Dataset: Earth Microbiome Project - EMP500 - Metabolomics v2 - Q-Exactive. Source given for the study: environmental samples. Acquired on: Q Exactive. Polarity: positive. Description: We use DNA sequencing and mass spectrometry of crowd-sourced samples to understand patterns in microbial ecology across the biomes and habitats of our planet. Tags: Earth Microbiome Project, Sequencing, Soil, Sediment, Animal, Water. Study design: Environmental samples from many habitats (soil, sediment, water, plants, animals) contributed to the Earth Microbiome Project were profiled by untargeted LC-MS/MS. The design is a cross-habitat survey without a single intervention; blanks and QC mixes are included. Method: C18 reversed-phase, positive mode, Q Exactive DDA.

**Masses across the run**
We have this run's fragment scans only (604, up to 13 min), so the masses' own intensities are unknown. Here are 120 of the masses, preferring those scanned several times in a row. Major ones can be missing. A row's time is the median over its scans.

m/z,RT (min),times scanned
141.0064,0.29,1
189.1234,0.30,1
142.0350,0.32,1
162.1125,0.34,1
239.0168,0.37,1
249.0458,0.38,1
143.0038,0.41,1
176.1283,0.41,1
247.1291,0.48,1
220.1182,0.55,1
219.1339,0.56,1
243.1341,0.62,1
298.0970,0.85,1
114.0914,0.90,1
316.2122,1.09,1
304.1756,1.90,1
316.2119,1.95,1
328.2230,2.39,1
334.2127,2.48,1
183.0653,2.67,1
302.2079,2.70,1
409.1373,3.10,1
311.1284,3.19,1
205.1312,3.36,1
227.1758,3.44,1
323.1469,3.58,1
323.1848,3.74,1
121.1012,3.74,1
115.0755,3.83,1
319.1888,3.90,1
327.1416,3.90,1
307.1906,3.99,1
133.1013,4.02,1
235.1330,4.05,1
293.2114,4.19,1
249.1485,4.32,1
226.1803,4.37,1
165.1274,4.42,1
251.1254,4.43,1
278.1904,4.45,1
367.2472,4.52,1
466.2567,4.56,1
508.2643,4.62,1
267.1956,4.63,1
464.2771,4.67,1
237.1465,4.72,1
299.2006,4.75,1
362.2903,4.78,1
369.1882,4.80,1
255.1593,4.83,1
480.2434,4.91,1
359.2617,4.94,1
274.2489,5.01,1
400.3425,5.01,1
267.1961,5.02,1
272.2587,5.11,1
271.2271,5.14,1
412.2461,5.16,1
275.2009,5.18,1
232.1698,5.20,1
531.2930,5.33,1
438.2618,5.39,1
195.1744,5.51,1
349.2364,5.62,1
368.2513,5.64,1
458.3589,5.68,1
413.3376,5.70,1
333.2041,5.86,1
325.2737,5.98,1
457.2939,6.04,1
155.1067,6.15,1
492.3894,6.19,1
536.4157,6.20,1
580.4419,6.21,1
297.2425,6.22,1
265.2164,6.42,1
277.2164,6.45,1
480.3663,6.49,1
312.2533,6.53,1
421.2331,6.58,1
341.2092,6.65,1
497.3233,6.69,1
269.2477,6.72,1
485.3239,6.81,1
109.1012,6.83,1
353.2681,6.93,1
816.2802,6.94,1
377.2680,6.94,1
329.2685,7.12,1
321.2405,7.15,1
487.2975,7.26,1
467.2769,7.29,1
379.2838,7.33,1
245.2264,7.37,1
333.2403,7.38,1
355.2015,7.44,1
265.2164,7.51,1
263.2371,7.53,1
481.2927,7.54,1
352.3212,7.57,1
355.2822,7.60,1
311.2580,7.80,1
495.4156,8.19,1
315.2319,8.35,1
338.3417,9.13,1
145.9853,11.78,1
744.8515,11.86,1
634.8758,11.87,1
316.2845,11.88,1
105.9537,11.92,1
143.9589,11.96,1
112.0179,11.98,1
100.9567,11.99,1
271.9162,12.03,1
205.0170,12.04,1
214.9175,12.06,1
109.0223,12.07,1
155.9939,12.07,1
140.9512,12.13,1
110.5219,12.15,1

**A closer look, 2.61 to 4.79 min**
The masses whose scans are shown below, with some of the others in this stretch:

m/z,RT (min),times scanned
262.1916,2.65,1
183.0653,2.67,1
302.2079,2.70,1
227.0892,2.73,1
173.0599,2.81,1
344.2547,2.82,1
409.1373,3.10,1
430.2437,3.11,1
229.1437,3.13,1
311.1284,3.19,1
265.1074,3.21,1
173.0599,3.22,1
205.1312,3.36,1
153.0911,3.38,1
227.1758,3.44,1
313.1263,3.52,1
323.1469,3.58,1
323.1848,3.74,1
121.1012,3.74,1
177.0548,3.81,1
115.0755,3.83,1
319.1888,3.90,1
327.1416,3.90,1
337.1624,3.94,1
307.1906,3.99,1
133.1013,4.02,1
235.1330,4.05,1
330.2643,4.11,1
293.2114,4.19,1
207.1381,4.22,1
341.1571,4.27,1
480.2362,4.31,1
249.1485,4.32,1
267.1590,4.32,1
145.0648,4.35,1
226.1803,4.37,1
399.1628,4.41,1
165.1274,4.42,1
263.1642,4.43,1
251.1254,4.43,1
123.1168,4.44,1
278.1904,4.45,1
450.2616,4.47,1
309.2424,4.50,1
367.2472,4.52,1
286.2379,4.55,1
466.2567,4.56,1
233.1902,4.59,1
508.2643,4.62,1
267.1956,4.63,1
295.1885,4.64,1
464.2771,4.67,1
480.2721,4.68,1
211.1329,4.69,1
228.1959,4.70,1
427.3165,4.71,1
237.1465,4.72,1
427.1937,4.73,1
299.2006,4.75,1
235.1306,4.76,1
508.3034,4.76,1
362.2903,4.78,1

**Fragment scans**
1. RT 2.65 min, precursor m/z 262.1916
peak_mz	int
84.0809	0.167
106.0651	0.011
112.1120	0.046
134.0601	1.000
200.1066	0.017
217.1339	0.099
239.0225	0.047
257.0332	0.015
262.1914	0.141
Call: Ion C15H24N3O+, likely [M+H]+ of C15H23N3O; structure open.
Assigned peaks:
  262.1914: C15H24N3O+ (precursor)
  217.1339: C13H17N2O+ (loss of C2H7N)
  134.0601: C8H8NO+
  112.1120: C7H14N+
  84.0809: C5H10N+
Chance of each structure for C15H23N3O [M+H]+:
  Cc1cccc(C(=O)NCC2(N(C)C)CCC2)c1N (11%)
  Cc1ccc(N)c(C(=O)NCC2(N(C)C)CCC2)c1 (5%)
  Cc1ccc(C(=O)NCC2(N(C)C)CCC2)c(N)c1 (4%)
  not listed (80%)

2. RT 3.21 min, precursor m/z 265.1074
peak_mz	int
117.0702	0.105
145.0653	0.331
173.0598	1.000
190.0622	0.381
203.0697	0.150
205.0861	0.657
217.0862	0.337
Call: [M+H-H2O]+ of C14H18O6; a weak lead is COc1cc(C2OCC3C(O)OCC23)cc(OC)c1O or something close to it.
Assigned peaks:
  217.0862: C13H13O3+ (loss of CH4O2)
  205.0861: C12H13O3+ (loss of C2H4O2)
  203.0697: C12H11O3+ (loss of C2H6O2)
  190.0622: C11H10O3+•
  173.0598: C11H9O2+ (loss of C3H8O3)
  145.0653: C10H9O+
  117.0702: C9H9+
Chance of each structure:
  COc1cc(C2OCC3C(O)OCC23)cc(OC)c1O as [M+H-H2O]+ (41%)
  COC(=O)C=CC=Cc1cc(OC)c(O)c(OC)c1 as [M+H]+ (6%)
  not listed (53%)

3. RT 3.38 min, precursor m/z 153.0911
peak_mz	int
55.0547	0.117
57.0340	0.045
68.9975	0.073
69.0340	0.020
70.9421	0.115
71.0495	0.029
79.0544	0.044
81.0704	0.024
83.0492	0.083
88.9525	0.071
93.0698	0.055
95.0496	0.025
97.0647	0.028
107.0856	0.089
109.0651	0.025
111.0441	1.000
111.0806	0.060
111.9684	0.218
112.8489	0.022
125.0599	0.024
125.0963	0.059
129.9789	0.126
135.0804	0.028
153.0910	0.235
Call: Ion C9H13O2+, likely [M+H]+ of C9H12O2; structure open.
Assigned peaks:
  153.0910: C9H13O2+ (precursor)
  125.0963: C8H13O+ (loss of CO)
  111.0806: C7H11O+ (loss of C2H2O)
  111.0441: C6H7O2+ (loss of C3H6)
  107.0856: C8H11+ (loss of CH2O2)
  93.0698: C7H9+ (loss of C2H4O2)
  83.0492: C5H7O+ (loss of C4H6O)
  79.0544: C6H7+ (loss of C3H6O2)
  68.9975: C3HO2+ (loss of C6H12)
  57.0340: C3H5O+ (loss of C6H8O)
  55.0547: C4H7+ (loss of C5H6O2)
Chance of each structure for C9H12O2 [M+H]+:
  2-Isopropyl-1,4-benzenediol, CC(C)c1cc(O)ccc1O (9%)
  4-butylcyclopent-4-ene-1,3-dione, CCCCC1=CC(=O)CC1=O (7%)
  3-butylidene-5-methylfuran-2-one, CCCC=C1C=C(C)OC1=O (5%)
  not listed (79%)

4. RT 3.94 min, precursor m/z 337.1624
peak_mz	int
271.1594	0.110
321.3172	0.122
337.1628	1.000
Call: Best ion formula, uncertain: C16H26NaO6+. This ion alone may not settle the call.

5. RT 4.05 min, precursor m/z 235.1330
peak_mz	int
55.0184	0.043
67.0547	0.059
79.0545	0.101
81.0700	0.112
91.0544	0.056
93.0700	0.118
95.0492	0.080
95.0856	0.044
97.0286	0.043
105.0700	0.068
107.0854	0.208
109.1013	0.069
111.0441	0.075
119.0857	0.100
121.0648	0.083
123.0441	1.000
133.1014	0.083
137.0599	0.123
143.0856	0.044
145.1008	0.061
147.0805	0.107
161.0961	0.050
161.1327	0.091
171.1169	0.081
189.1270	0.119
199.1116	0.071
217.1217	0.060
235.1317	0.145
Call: The ion is C14H19O3+.
Assigned peaks:
  235.1317: C14H19O3+ (precursor)
  217.1217: C14H17O2+ (loss of H2O)
  199.1116: C14H15O+ (loss of 2 H2O)
  189.1270: C13H17O+ (loss of CH2O2)
  171.1169: C13H15+ (loss of CH2O2 + H2O)
  161.1327: C12H17+ (loss of C2H2O3)
  161.0961: C11H13O+ (loss of C3H6O2)
  147.0805: C10H11O+ (loss of C4H8O2)
  145.1008: C11H13+ (loss of C3H6O3)
  143.0856: C11H11+ (loss of C3H8O3)
  137.0599: C8H9O2+ (loss of C6H10O)
  133.1014: C10H13+
  123.0441: C7H7O2+
  121.0648: C8H9O+
  119.0857: C9H11+
  111.0441: C6H7O2+
  109.1013: C8H13+
  107.0854: C8H11+
  105.0700: C8H9+
  97.0286: C5H5O2+
  95.0856: C7H11+
  95.0492: C6H7O+
  93.0700: C7H9+
  91.0544: C7H7+
  81.0700: C6H9+
  79.0545: C6H7+
  67.0547: C5H7+
  55.0184: C3H3O+

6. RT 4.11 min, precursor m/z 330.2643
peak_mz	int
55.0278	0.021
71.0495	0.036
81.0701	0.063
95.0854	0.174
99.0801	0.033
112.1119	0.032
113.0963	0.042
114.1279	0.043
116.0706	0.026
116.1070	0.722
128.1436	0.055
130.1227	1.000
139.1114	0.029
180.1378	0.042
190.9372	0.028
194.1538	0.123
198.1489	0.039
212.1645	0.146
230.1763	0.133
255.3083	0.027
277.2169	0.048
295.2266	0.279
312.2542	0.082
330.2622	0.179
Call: The ion is C18H36NO4+.
Assigned peaks:
  330.2622: C18H36NO4+ (precursor)
  312.2542: C18H34NO3+ (loss of H2O)
  295.2266: C18H31O3+ (loss of H2O + NH3)
  277.2169: C18H29O2+ (loss of 2 H2O + NH3)
  212.1645: C12H22NO2+
  180.1378: C11H18NO+
  130.1227: C7H16NO+
  128.1436: C8H18N+
  116.1070: C6H14NO+
  114.1279: C7H16N+
  113.0963: C7H13O+
  95.0854: C7H11+
  81.0701: C6H9+

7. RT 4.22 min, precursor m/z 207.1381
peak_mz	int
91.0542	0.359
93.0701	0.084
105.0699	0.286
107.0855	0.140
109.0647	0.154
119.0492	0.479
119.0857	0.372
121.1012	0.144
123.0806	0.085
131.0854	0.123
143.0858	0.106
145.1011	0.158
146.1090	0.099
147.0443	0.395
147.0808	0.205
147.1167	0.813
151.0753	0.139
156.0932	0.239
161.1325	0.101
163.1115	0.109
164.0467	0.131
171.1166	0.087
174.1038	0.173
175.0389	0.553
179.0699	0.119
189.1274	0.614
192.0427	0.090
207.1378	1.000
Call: Ion C13H19O2+, likely [M+H]+ of C13H18O2; structure open. A better scan would help confirm this.
Assigned peaks:
  207.1378: C13H19O2+ (precursor)
  189.1274: C13H17O+ (loss of H2O)
  174.1038: C12H14O+•
  171.1166: C13H15+ (loss of 2 H2O)
  163.1115: C11H15O+ (loss of C2H4O)
  161.1325: C12H17+ (loss of CH2O2)
  156.0932: C12H12+•
  151.0753: C9H11O2+ (loss of C4H8)
  147.1167: C11H15+ (loss of C2H4O2)
  147.0808: C10H11O+ (loss of C3H8O)
  146.1090: C11H14+•
  145.1011: C11H13+ (loss of C2H6O2)
  143.0858: C11H11+
  131.0854: C10H11+ (loss of C3H8O2)
  123.0806: C8H11O+ (loss of C5H8O)
  121.1012: C9H13+ (loss of C4H6O2)
  119.0857: C9H11+ (loss of C4H8O2)
  119.0492: C8H7O+ (loss of C5H12O)
  109.0647: C7H9O+ (loss of C6H10O)
  107.0855: C8H11+
  105.0699: C8H9+
  93.0701: C7H9+
  91.0542: C7H7+
Chance of each structure for C13H18O2 [M+H]+:
  CC1=CCC2(O1)C(C)=CC(=O)CC2(C)C (4%)
  4-Oxo-b-ionone, CC(=O)C=CC1=C(C)C(=O)CCC1(C)C (4%)
  3,5,5-trimethyl-4-[(E)-3-oxobut-1-enyl]cyclohex-2-en-1-one, CC(=O)C=CC1C(C)=CC(=O)CC1(C)C (4%)
  C=C1C=CCC(C)(C)C1(O)C=CC(C)=O (3%)
  not listed (85%)

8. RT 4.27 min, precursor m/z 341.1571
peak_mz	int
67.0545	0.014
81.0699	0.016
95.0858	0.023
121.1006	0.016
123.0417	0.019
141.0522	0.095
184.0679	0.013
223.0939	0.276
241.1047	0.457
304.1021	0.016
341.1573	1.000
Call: Ion C15H26NaO7+, likely [M+Na]+ of C15H26O7; structure open.
Assigned peaks:
  341.1573: C15H26NaO7+ (precursor)
  241.1047: C10H18NaO5+
  223.0939: C10H16NaO4+
  141.0522: C5H10NaO3+
  123.0417: C5H8NaO2+
  95.0858: C7H11+

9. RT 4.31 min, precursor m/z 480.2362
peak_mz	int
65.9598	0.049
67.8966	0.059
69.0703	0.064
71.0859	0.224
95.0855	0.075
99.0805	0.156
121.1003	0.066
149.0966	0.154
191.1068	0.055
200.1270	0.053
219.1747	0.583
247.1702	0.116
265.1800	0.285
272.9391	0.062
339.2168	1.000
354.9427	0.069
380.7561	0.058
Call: Best ion formula, uncertain: C23H39KNO7+. This ion alone may not settle the call.
Assigned peaks:
  339.2168: C19H31O5+
  265.1800: C16H25O3+
  247.1702: C16H23O2+
  219.1747: C15H23O+
  191.1068: C12H15O2+
  149.0966: C10H13O+
  121.1003: C9H13+
  99.0805: C6H11O+
  95.0855: C7H11+
  71.0859: C5H11+
  69.0703: C5H9+

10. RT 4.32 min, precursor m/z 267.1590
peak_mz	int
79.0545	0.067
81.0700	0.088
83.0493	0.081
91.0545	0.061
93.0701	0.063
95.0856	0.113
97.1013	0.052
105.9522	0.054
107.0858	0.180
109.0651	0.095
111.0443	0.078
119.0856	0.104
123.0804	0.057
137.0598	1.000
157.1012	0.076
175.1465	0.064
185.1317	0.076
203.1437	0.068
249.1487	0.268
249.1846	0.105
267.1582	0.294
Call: The ion is C15H23O4+.
Assigned peaks:
  267.1582: C15H23O4+ (precursor)
  249.1487: C15H21O3+ (loss of H2O)
  203.1437: C14H19O+ (loss of CH2O2 + H2O)
  185.1317: C14H17+
  157.1012: C12H13+
  137.0598: C8H9O2+
  123.0804: C8H11O+
  119.0856: C9H11+
  111.0443: C6H7O2+
  109.0651: C7H9O+
  107.0858: C8H11+
  97.1013: C7H13+
  95.0856: C7H11+
  93.0701: C7H9+
  91.0545: C7H7+
  83.0493: C5H7O+
  81.0700: C6H9+
  79.0545: C6H7+

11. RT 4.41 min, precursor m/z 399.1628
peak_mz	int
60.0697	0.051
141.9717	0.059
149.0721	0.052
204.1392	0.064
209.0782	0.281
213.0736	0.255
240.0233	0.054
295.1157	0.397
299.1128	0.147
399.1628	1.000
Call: Ion C17H28NaO9+, likely [M+Na]+ of C17H28O9; structure open.
Assigned peaks:
  399.1628: C17H28NaO9+ (precursor)
  299.1128: C14H19O7+
  295.1157: C13H20NaO6+
  240.0233: C8H9NaO7+•
  213.0736: C8H14NaO5+
  209.0782: C9H14NaO4+
Chance of each structure for C17H28O9 [M+Na]+:
  COC(=O)CC(C)OC(=O)CC(C)OC(=O)CC(C)OC(=O)CC(C)O (in silico) (20%)
  not listed (80%)

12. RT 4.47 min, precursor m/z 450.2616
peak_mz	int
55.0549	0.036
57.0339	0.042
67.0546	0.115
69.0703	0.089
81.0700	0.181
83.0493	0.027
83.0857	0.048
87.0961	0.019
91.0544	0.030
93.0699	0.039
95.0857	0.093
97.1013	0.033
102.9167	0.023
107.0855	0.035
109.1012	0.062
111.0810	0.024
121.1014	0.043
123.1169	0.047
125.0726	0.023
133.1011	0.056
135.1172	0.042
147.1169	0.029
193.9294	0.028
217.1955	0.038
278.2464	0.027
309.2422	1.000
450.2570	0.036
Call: LPE 16:2, C21H40NO7P, [M+H]+; lysophosphatidylethanolamine by its class-specific fragments.
Assigned peaks:
  450.2570: C21H41NO7P+ (precursor)
  309.2422: C19H33O3+
  135.1172: C10H15+
  133.1011: C10H13+
  123.1169: C9H15+
  121.1014: C9H13+
  109.1012: C8H13+
  95.0857: C7H11+
  83.0857: C6H11+
  81.0700: C6H9+
  69.0703: C5H9+
  67.0546: C5H7+
  57.0339: C3H5O+

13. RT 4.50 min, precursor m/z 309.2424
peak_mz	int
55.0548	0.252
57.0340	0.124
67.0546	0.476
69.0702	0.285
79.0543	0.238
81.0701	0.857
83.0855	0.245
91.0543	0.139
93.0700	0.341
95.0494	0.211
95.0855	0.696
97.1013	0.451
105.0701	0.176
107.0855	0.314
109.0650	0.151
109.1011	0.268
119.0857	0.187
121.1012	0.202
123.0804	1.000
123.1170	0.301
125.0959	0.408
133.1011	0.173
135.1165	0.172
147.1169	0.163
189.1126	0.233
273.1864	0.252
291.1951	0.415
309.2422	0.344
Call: The ion is C19H33O3+. May be an in-source fragment.
Assigned peaks:
  309.2422: C19H33O3+ (precursor)
  147.1169: C11H15+
  135.1165: C10H15+
  133.1011: C10H13+
  125.0959: C8H13O+
  123.1170: C9H15+
  123.0804: C8H11O+
  121.1012: C9H13+
  119.0857: C9H11+
  109.1011: C8H13+
  109.0650: C7H9O+
  107.0855: C8H11+
  105.0701: C8H9+
  97.1013: C7H13+
  95.0855: C7H11+
  95.0494: C6H7O+
  93.0700: C7H9+
  91.0543: C7H7+
  83.0855: C6H11+
  81.0701: C6H9+
  79.0543: C6H7+
  69.0702: C5H9+
  67.0546: C5H7+
  57.0340: C3H5O+
  55.0548: C4H7+

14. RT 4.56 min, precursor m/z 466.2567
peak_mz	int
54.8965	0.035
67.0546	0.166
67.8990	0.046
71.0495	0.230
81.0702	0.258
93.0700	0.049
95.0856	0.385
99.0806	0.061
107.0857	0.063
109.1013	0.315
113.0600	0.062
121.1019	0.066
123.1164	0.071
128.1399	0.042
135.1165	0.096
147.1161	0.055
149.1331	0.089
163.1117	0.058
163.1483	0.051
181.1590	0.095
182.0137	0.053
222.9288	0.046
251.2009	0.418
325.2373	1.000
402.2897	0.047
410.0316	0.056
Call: The ion is C21H41NO8P+. Likely class: Glycerophospholipids.
Assigned peaks:
  325.2373: C19H33O4+
  251.2009: C16H27O2+
  181.1590: C12H21O+
  163.1483: C12H19+
  163.1117: C11H15O+
  149.1331: C11H17+
  147.1161: C11H15+
  135.1165: C10H15+
  123.1164: C9H15+
  121.1019: C9H13+
  113.0600: C6H9O2+
  109.1013: C8H13+
  107.0857: C8H11+
  99.0806: C6H11O+
  95.0856: C7H11+
  93.0700: C7H9+
  81.0702: C6H9+
  71.0495: C4H7O+
  67.0546: C5H7+

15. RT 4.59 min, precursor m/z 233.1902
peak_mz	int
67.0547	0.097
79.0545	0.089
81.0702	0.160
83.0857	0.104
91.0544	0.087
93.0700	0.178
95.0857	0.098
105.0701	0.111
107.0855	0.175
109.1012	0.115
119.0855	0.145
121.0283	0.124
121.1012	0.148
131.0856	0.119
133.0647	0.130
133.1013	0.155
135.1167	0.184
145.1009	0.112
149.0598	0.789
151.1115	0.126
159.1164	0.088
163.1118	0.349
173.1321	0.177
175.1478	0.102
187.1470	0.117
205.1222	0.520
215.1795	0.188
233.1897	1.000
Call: The ion is C16H25O+.
Assigned peaks:
  233.1897: C16H25O+ (precursor)
  215.1795: C16H23+ (loss of H2O)
  175.1478: C13H19+ (loss of C3H6O)
  173.1321: C13H17+ (loss of C3H8O)
  163.1118: C11H15O+ (loss of C5H10)
  159.1164: C12H15+ (loss of C4H10O)
  151.1115: C10H15O+ (loss of C6H10)
  145.1009: C11H13+ (loss of C5H12O)
  135.1167: C10H15+ (loss of C6H10O)
  133.1013: C10H13+
  133.0647: C9H9O+
  131.0856: C10H11+
  121.1012: C9H13+
  119.0855: C9H11+
  109.1012: C8H13+
  107.0855: C8H11+
  105.0701: C8H9+
  95.0857: C7H11+
  93.0700: C7H9+
  91.0544: C7H7+
  83.0857: C6H11+
  81.0702: C6H9+
  79.0545: C6H7+
  67.0547: C5H7+

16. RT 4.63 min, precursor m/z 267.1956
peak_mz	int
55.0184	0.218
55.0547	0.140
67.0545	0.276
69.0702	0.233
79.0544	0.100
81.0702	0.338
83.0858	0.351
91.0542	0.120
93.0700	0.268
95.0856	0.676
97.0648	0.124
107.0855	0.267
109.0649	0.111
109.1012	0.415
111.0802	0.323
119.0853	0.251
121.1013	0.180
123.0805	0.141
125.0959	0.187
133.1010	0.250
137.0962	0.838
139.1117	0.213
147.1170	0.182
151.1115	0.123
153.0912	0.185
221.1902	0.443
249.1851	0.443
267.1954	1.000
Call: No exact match. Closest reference: FA 18:3;O ([M+H]+ 295.2268), shifted by -28.0313 (-C2H4). Formula C16H26O3, [M+H]+. Reads as C2H4 fewer (chain two carbons shorter). Treat the relationship as a lead only.
Assigned peaks:
  267.1954: C16H27O3+ (precursor)
  249.1851: C16H25O2+ (loss of H2O)
  221.1902: C15H25O+ (loss of CH2O2)
  151.1115: C10H15O+
  147.1170: C11H15+
  137.0962: C9H13O+
  133.1010: C10H13+
  125.0959: C8H13O+
  123.0805: C8H11O+
  121.1013: C9H13+
  119.0853: C9H11+
  111.0802: C7H11O+
  109.1012: C8H13+
  109.0649: C7H9O+
  107.0855: C8H11+
  97.0648: C6H9O+
  95.0856: C7H11+
  93.0700: C7H9+
  91.0542: C7H7+
  83.0858: C6H11+
  81.0702: C6H9+
  79.0544: C6H7+
  69.0702: C5H9+
  67.0545: C5H7+
  55.0547: C4H7+
  55.0184: C3H3O+

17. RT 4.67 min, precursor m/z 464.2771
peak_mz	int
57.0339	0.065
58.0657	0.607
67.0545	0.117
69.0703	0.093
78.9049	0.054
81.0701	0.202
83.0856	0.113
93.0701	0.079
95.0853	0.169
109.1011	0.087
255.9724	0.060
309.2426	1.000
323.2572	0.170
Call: Neutral losses: C2H8NO4P to 323.2572. By mass alone: 109.1011 C8H13+, 95.0853 C7H11+, 93.0701 C7H9+, 83.0856 C6H11+, 81.0701 C6H9+, 69.0703 C5H9+, 67.0545 C5H7+, 57.0339 C3H5O+.

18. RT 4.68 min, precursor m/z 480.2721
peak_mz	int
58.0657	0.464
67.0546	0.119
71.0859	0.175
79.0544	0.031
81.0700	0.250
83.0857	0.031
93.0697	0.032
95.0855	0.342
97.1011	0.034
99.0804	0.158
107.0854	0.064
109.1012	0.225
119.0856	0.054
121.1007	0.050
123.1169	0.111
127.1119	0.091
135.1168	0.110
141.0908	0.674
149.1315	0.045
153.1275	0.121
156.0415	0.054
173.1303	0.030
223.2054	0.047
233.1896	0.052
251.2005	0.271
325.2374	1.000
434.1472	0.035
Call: Best ion formula, uncertain: C27H39NNaO5+. This ion alone may not settle the call.
Assigned peaks:
  325.2374: C19H33O4+
  251.2005: C16H27O2+
  233.1896: C16H25O+
  223.2054: C15H27O+
  156.0415: C8H7NNaO+
  153.1275: C10H17O+
  141.0908: C8H13O2+
  135.1168: C10H15+
  127.1119: C8H15O+
  123.1169: C9H15+
  121.1007: C9H13+
  119.0856: C9H11+
  109.1012: C8H13+
  107.0854: C8H11+
  99.0804: C6H11O+
  95.0855: C7H11+
  81.0700: C6H9+
  71.0859: C5H11+
  67.0546: C5H7+
  58.0657: C3H8N+

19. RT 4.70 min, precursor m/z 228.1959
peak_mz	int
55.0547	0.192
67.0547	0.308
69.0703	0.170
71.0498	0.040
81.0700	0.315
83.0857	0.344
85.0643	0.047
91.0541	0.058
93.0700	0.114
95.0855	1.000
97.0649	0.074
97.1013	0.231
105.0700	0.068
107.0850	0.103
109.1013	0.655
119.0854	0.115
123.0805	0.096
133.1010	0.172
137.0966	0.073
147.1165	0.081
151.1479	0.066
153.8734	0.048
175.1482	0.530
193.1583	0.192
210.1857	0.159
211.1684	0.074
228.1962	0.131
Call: The ion is C13H26NO2+.
Assigned peaks:
  228.1962: C13H26NO2+ (precursor)
  211.1684: C13H23O2+ (loss of NH3)
  210.1857: C13H24NO+ (loss of H2O)
  193.1583: C13H21O+ (loss of H2O + NH3)
  175.1482: C13H19+ (loss of 2 H2O + NH3)
  151.1479: C11H19+ (loss of C2H7NO2)
  147.1165: C11H15+
  133.1010: C10H13+
  123.0805: C8H11O+
  119.0854: C9H11+
  109.1013: C8H13+
  107.0850: C8H11+
  105.0700: C8H9+
  97.1013: C7H13+
  97.0649: C6H9O+
  95.0855: C7H11+
  93.0700: C7H9+
  91.0541: C7H7+
  85.0643: C5H9O+
  83.0857: C6H11+
  81.0700: C6H9+
  69.0703: C5H9+
  67.0547: C5H7+
  55.0547: C4H7+

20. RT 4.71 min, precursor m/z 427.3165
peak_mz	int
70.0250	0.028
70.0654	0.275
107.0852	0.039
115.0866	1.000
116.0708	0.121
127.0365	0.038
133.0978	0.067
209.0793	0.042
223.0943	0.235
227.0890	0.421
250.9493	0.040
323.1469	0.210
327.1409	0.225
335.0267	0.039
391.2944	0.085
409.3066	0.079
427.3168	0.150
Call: By mass alone: 116.0708 C5H10NO2+, 115.0866 C5H11N2O+, 70.0654 C4H8N+.

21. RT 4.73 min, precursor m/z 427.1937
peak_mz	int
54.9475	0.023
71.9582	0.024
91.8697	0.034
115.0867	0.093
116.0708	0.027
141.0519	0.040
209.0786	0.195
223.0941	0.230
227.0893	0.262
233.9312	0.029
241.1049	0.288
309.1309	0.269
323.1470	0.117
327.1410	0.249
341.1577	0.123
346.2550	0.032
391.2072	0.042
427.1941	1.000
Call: Ion C19H32NaO9+, likely [M+Na]+ of C19H32O9; structure open.
Assigned peaks:
  427.1941: C19H32NaO9+ (precursor)
  341.1577: C15H26NaO7+ (loss of C4H6O2)
  327.1410: C14H24NaO7+
  323.1470: C15H24NaO6+
  309.1309: C14H22NaO6+
  241.1049: C10H18NaO5+
  227.0893: C9H16NaO5+
  223.0941: C10H16NaO4+
  209.0786: C9H14NaO4+
  141.0519: C5H10NaO3+

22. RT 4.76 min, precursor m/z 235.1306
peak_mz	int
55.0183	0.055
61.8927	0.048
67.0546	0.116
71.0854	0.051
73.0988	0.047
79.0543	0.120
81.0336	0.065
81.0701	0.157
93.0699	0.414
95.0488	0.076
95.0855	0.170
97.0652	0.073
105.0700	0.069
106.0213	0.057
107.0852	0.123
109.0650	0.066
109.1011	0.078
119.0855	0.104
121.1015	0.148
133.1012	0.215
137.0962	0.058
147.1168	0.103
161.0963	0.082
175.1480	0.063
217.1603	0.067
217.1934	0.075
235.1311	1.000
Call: Best ion formula, uncertain: C12H20NaO3+. A better scan would help confirm this.
Assigned peaks:
  235.1311: C12H20NaO3+ (precursor)
  161.0963: C11H13O+
  147.1168: C11H15+
  137.0962: C9H13O+ (loss of C3H7NaO2)
  133.1012: C10H13+
  121.1015: C9H13+
  119.0855: C9H11+
  109.1011: C8H13+
  109.0650: C7H9O+
  107.0852: C8H11+
  105.0700: C8H9+
  97.0652: C6H9O+
  95.0855: C7H11+
  95.0488: C6H7O+
  93.0699: C7H9+
  81.0701: C6H9+
  81.0336: C5H5O+
  79.0543: C6H7+
  71.0854: C5H11+
  67.0546: C5H7+
  55.0183: C3H3O+

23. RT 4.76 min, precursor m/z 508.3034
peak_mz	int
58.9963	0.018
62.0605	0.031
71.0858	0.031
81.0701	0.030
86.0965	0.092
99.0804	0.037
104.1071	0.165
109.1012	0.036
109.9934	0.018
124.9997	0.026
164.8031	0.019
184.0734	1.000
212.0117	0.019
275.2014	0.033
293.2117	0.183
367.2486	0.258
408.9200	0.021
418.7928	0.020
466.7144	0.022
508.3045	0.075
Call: Ion C24H47NO8P+, likely [M+H]+ of C24H46NO8P; structure open. Likely class: Glycerophospholipids. A better scan would help confirm this.
Assigned peaks:
  508.3045: C24H47NO8P+ (precursor)
  367.2486: C21H35O5+
  293.2117: C18H29O3+
  184.0734: C5H15NO4P+
  104.1071: C5H14NO+
  86.0965: C5H12N+

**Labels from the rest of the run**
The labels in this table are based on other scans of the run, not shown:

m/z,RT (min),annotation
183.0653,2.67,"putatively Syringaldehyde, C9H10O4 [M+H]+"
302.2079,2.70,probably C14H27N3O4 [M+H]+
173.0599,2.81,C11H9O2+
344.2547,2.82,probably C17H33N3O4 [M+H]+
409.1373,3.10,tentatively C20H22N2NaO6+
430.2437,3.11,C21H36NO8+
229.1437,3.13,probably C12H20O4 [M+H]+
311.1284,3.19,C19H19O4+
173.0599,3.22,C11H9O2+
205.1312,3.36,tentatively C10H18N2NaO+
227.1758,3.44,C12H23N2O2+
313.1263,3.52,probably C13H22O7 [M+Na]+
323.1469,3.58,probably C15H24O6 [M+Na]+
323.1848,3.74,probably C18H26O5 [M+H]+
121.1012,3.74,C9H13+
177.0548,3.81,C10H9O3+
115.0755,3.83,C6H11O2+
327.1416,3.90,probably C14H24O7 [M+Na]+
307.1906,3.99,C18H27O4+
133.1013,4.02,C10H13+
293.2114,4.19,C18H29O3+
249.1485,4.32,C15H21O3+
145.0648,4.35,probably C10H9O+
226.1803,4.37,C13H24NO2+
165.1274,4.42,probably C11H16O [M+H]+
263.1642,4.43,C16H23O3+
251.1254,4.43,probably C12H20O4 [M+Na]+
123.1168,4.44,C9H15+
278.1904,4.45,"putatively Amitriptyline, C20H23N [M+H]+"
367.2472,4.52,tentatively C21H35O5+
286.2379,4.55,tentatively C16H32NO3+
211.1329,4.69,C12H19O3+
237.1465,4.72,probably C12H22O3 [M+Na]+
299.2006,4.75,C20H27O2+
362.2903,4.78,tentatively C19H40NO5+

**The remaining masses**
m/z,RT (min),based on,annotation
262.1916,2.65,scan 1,probably C15H23N3O [M+H]+
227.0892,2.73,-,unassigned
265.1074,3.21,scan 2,"tentatively COc1cc(C2OCC3C(O)OCC23)cc(OC)c1O or an isomer, C14H18O6 [M+H-H2O]+"
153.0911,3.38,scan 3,probably C9H12O2 [M+H]+
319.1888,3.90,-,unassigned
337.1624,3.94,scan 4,tentatively C16H26NaO6+
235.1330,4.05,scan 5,C14H19O3+
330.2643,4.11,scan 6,C18H36NO4+
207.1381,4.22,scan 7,probably C13H18O2 [M+H]+
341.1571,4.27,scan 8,probably C15H26O7 [M+Na]+
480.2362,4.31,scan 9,tentatively C23H39KNO7+
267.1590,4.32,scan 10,C15H23O4+
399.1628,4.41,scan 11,probably C17H28O9 [M+Na]+
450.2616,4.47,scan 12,"LPE 16:2, C21H40NO7P [M+H]+"
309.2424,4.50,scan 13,C19H33O3+
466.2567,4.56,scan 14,C21H41NO8P+
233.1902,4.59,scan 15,C16H25O+
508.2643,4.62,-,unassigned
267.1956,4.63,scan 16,probably C16H26O3 [M+H]+
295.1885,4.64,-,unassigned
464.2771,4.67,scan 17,unassigned
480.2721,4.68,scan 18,tentatively C27H39NNaO5+
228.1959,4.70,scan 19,C13H26NO2+
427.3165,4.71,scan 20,unassigned
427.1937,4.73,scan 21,probably C19H32O9 [M+Na]+
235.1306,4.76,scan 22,tentatively C12H20NaO3+
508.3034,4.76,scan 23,probably C24H46NO8P [M+H]+